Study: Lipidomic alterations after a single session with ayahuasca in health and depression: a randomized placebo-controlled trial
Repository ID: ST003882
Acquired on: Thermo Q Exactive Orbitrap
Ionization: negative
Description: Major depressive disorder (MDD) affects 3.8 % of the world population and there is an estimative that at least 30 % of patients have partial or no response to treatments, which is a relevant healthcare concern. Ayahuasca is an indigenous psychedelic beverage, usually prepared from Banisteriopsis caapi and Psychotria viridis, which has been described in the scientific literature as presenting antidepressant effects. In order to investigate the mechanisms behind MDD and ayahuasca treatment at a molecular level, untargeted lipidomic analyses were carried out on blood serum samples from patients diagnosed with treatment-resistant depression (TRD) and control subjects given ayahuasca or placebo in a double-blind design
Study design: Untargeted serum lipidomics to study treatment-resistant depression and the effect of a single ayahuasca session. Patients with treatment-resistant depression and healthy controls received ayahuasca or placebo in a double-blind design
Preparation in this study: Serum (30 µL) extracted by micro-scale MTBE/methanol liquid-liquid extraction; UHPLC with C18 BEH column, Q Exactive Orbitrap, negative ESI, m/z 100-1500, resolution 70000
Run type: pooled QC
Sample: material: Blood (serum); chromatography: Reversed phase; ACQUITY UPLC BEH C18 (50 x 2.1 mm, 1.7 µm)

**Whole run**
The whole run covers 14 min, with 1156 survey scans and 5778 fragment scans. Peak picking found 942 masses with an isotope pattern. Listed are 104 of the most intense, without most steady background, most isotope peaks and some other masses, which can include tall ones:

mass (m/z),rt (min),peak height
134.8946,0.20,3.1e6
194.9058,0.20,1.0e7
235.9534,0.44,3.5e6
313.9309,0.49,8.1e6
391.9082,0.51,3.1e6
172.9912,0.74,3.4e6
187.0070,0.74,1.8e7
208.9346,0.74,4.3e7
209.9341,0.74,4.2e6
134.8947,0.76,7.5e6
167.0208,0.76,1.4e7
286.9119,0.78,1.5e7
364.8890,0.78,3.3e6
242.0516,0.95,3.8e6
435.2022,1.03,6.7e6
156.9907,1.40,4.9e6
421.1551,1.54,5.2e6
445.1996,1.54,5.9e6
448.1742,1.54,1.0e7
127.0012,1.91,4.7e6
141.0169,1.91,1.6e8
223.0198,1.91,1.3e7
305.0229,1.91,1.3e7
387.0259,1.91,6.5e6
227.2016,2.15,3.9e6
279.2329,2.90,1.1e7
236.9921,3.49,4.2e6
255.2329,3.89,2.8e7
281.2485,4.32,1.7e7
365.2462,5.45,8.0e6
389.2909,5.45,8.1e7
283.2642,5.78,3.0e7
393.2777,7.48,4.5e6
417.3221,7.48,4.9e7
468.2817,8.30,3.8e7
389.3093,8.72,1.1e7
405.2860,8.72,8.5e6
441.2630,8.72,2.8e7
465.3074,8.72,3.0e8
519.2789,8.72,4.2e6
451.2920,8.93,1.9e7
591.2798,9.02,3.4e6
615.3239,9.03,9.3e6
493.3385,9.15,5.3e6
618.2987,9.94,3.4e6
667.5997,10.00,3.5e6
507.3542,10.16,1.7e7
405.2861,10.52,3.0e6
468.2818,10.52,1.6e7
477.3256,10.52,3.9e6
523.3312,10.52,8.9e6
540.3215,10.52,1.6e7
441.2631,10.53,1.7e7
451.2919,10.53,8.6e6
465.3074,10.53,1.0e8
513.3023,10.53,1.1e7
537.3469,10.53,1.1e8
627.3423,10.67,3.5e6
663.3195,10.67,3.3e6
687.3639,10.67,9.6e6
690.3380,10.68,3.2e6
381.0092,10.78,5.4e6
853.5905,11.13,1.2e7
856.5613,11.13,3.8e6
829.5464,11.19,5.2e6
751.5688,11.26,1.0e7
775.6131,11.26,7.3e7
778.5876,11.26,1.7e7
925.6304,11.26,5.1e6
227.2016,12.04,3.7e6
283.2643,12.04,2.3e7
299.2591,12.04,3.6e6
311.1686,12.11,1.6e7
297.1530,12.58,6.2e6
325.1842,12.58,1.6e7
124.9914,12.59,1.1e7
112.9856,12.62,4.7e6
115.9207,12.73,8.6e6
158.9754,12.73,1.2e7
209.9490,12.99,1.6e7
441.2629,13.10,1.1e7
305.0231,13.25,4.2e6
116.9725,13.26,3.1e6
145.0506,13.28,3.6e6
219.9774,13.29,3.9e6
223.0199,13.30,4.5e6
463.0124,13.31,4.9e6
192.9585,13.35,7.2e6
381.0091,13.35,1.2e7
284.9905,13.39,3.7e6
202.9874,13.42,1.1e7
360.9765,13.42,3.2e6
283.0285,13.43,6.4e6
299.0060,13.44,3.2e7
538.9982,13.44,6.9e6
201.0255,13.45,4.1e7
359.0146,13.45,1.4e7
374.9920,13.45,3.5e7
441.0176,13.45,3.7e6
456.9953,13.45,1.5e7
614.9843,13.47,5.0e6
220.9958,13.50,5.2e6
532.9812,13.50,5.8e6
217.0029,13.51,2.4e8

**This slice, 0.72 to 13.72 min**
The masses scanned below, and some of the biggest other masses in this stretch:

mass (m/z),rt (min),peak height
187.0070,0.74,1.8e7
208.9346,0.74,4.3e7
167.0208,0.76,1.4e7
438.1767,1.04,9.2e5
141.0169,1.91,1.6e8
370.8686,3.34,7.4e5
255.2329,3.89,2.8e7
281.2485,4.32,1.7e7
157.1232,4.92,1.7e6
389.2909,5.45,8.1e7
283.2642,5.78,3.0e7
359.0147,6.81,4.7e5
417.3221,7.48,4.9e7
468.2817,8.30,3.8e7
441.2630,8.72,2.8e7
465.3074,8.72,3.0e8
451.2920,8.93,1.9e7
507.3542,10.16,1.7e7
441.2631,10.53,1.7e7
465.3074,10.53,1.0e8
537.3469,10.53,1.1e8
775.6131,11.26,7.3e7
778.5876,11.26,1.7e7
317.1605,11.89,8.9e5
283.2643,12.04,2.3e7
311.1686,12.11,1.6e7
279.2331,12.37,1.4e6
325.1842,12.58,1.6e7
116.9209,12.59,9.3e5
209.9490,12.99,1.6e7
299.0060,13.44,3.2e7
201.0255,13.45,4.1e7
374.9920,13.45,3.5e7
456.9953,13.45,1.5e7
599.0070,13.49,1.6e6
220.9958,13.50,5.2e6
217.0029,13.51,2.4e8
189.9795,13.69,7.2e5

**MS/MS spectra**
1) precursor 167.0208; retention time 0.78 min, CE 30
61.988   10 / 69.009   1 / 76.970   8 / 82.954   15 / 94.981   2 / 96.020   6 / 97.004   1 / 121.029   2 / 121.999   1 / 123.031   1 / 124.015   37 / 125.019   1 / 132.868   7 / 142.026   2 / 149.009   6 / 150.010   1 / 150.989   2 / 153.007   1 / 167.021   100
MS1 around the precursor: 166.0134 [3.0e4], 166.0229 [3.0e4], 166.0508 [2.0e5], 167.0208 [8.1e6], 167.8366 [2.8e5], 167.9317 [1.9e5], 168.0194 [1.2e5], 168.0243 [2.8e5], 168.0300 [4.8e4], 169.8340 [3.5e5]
Ion formula C5H3N4O3-; adduct and structure open.
Peaks: m/z 167.021 precursor; m/z 124.015 C4H2N3O2- (loss of HNCO); m/z 96.020 C3H2N3O- (loss of C2HNO2)

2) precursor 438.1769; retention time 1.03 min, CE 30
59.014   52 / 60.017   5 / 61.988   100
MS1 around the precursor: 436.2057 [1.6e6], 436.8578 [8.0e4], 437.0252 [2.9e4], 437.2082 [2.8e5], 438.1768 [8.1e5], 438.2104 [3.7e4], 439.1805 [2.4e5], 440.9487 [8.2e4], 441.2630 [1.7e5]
Level 4: C21H28NO9-.
Peaks: m/z 59.014 C2H3O2-

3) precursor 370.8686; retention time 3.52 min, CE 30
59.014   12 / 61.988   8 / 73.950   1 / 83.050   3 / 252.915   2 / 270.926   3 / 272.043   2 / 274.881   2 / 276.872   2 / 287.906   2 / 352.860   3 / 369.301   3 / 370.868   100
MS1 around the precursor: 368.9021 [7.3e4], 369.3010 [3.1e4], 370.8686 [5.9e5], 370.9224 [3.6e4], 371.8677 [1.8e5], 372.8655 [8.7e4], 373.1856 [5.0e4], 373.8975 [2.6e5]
Reads as salt cluster ion (C2H4N2O10Cl2Na2K-).

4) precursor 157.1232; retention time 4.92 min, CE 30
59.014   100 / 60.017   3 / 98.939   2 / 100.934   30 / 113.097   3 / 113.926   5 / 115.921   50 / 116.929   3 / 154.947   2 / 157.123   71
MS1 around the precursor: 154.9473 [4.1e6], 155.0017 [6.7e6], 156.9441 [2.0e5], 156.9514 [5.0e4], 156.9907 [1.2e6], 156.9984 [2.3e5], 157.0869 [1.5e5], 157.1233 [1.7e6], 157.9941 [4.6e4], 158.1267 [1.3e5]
Likely formula C9H18O2 ([M-H]-, ion C9H17O2-). The spectrum may be mixed.
Peaks: m/z 157.123 precursor; m/z 59.014 C2H3O2- (loss of C7H14)

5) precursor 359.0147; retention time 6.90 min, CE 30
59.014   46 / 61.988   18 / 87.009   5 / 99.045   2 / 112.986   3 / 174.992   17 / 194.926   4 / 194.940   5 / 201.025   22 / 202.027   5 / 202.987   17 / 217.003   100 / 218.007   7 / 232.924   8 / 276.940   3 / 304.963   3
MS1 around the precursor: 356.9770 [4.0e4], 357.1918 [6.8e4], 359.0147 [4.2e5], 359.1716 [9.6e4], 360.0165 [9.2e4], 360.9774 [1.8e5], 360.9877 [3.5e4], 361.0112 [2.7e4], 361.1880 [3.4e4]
By mass alone: 87.009 C3H3O3-, 59.014 C2H3O2-.

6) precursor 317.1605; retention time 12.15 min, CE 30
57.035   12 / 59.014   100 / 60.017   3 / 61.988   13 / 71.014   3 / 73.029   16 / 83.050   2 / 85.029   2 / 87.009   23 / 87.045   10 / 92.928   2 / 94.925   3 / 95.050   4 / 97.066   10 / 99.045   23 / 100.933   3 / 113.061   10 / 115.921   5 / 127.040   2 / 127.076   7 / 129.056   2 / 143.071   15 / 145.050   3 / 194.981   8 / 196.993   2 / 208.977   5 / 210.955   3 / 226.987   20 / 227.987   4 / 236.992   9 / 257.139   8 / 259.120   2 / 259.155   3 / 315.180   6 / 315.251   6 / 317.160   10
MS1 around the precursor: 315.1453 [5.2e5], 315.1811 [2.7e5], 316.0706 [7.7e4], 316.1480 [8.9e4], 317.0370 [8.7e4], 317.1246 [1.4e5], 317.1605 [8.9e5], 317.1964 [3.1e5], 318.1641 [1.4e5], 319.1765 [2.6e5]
Ion formula C15H25O7-; adduct and structure open.
Peaks: m/z 317.160 precursor; m/z 257.139 C13H21O5- (loss of C2H4O2); m/z 143.071 C7H11O3-; m/z 127.076 C7H11O2-; m/z 113.061 C6H9O2-; m/z 99.045 C5H7O2-; m/z 97.066 C6H9O-; m/z 95.050 C6H7O-; m/z 87.045 C4H7O2-; m/z 87.009 C3H3O3-; m/z 73.029 C3H5O2-; m/z 59.014 C2H3O2-; m/z 57.035 C3H5O-

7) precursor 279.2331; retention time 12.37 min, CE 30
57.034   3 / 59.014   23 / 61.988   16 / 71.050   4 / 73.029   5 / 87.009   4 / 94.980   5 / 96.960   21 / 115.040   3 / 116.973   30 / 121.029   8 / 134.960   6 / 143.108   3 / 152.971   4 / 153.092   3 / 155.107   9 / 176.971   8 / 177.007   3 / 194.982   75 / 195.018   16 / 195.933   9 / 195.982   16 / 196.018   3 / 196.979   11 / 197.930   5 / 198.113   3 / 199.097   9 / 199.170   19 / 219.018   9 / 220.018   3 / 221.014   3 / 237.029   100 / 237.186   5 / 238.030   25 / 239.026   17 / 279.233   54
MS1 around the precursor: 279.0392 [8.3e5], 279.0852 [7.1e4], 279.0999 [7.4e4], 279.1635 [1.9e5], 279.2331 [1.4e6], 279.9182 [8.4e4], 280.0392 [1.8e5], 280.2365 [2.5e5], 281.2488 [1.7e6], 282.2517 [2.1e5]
Tentative composition C18H31O2-. Some main peaks are unassigned, so the spectrum may be mixed.

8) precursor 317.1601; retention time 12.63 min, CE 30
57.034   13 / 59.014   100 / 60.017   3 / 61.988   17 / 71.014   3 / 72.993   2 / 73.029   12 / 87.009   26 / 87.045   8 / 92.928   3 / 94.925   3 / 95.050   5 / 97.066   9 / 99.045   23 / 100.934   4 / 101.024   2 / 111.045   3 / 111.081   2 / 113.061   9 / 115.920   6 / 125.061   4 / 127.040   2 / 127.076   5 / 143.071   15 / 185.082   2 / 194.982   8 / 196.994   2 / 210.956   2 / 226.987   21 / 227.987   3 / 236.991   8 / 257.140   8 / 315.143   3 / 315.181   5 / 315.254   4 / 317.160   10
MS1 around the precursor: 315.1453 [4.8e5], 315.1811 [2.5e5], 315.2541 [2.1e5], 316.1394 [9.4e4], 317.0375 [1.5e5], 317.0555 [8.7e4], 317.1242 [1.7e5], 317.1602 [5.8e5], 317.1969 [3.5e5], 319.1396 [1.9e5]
Ion formula C15H25O7-; adduct and structure open.
Peaks: m/z 317.160 precursor; m/z 143.071 C7H11O3-; m/z 127.076 C7H11O2-; m/z 125.061 C7H9O2-; m/z 113.061 C6H9O2-; m/z 99.045 C5H7O2-; m/z 97.066 C6H9O-; m/z 95.050 C6H7O-; m/z 87.045 C4H7O2-; m/z 87.009 C3H3O3-; m/z 73.029 C3H5O2-; m/z 59.014 C2H3O2-; m/z 57.034 C3H5O-

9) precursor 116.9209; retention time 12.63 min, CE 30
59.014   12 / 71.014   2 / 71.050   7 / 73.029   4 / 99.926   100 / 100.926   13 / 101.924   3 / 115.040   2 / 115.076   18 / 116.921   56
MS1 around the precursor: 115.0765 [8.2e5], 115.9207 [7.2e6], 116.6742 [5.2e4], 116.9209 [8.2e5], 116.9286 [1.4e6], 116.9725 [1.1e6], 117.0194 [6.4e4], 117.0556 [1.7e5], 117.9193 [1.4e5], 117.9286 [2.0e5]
Unassigned. The spectrum may be mixed.

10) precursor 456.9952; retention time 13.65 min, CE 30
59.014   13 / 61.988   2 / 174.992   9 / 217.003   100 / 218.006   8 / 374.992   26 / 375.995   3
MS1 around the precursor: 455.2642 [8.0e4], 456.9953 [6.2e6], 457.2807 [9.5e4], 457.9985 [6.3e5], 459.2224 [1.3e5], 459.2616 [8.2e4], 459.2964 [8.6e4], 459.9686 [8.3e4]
Likely metal adduct ion.

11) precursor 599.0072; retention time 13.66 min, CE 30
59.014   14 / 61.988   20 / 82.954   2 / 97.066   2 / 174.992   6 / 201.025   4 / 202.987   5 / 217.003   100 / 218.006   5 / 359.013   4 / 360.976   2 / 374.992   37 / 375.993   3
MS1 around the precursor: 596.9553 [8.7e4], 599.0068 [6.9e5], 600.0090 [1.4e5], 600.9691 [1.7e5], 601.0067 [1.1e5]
By mass alone: 59.014 C2H3O2-. Candidate ion formulas, none certain: C16H17N4O17P2-, score 0.36.

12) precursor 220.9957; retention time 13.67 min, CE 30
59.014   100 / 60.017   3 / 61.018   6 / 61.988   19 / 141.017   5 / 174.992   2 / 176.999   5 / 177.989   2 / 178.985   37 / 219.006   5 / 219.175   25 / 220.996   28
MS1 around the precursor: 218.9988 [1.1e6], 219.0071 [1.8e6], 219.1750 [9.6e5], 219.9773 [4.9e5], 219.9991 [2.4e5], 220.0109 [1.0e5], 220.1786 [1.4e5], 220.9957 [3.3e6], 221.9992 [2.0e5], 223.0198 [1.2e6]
Mass differences fit C2H2O to 178.985. By mass alone: 59.014 C2H3O2-.

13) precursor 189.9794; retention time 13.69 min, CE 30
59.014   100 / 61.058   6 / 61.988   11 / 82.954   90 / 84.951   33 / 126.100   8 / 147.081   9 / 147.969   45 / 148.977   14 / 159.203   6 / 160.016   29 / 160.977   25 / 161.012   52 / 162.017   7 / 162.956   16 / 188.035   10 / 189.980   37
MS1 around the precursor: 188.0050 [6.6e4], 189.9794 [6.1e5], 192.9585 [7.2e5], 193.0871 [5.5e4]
Likely inorganic or metal-containing ion.

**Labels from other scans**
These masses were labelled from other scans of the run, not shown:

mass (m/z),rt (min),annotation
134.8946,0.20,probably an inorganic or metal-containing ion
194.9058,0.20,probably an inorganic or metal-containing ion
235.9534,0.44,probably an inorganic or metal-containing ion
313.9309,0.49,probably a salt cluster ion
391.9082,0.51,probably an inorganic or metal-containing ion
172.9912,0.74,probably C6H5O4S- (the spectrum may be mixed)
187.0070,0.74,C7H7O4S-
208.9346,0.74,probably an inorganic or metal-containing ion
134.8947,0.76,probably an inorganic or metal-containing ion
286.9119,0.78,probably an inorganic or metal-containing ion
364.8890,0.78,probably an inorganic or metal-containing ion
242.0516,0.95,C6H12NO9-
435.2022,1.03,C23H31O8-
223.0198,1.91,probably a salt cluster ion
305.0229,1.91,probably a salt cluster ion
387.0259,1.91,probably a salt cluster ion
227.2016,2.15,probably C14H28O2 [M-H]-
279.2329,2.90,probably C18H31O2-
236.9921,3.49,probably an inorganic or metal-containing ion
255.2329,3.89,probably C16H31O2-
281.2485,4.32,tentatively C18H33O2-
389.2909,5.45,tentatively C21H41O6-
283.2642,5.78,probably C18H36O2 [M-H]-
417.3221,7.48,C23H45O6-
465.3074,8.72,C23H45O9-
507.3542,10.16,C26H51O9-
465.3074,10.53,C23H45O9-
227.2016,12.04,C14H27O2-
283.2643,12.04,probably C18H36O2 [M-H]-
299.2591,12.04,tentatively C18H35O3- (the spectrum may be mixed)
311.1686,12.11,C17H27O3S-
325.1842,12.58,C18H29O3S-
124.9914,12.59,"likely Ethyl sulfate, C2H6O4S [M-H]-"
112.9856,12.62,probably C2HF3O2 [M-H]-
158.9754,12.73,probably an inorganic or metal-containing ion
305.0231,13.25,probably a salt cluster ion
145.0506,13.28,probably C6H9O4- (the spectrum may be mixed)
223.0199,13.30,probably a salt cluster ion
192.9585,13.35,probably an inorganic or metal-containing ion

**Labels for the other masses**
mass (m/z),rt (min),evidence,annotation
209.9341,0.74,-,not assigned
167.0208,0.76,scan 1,C5H3N4O3-
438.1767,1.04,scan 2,C21H28NO9-
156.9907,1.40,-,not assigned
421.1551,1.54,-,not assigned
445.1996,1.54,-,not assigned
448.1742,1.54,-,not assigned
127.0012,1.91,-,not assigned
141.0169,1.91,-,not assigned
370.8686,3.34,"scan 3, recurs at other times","probably a salt cluster ion (perhaps background, or a peak's tail)"
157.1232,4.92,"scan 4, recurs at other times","probably C9H18O2 [M-H]- (the spectrum may be mixed) (perhaps background, or a peak's tail)"
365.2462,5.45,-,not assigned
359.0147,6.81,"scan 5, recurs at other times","not assigned (perhaps background, or a peak's tail)"
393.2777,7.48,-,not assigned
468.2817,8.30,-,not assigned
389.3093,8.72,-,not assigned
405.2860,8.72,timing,probably [M-H]- of the molecule that gives 465.3074 (C21H42O7)
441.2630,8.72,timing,probably [M+Cl]- of the molecule that gives 465.3074 (C21H42O7)
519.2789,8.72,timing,probably [M+CF3COO]- of the molecule that gives 465.3074 (C21H42O7)
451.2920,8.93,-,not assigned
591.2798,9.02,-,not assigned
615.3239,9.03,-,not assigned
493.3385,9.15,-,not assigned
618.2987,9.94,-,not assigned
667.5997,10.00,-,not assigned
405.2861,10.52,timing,probably [M-H]- of the molecule that gives 465.3074 (C21H42O7)
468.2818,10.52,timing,probably [M+NO3]- of the molecule that gives 465.3074 (C21H42O7)
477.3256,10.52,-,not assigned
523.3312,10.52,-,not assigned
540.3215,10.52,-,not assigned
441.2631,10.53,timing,probably [M+Cl]- of the molecule that gives 465.3074 (C21H42O7)
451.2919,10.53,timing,probably [M+HCOO]- of the molecule that gives 465.3074 (C21H42O7)
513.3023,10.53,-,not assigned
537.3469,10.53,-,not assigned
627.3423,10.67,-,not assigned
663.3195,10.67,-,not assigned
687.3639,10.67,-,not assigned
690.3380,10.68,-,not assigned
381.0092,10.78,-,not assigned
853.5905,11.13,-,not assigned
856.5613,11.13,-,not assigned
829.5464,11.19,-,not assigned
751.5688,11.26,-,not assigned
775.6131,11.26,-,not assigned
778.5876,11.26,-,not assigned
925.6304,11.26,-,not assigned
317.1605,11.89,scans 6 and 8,C15H25O7-
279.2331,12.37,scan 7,tentatively C18H31O2- (the spectrum may be mixed)
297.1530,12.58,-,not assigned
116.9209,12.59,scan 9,not assigned
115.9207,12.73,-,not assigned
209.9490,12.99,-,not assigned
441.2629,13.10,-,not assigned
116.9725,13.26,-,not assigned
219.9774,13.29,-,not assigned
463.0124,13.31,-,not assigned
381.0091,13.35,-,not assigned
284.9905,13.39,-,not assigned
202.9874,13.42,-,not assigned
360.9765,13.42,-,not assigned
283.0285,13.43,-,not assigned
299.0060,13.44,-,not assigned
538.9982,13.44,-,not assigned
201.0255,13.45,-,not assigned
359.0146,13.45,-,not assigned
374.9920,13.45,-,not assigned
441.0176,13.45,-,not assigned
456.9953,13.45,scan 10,probably a metal adduct ion
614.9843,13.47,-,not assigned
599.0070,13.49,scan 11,not assigned
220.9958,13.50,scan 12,not assigned
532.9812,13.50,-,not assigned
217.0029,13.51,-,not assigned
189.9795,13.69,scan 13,probably an inorganic or metal-containing ion

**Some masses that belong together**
- At 8.72 min, 4 masses probably come from one molecule, C21H42O7: 465.3074 [M+CH3COO]-, 405.2860 [M-H]-, 441.2630 [M+Cl]- and 519.2789 [M+CF3COO]-.
- At 10.53 min, 5 masses probably come from one molecule, C21H42O7: 465.3074 [M+CH3COO]-, 405.2861 [M-H]-, 451.2919 [M+HCOO]-, 441.2631 [M+Cl]- and 468.2818 [M+NO3]-.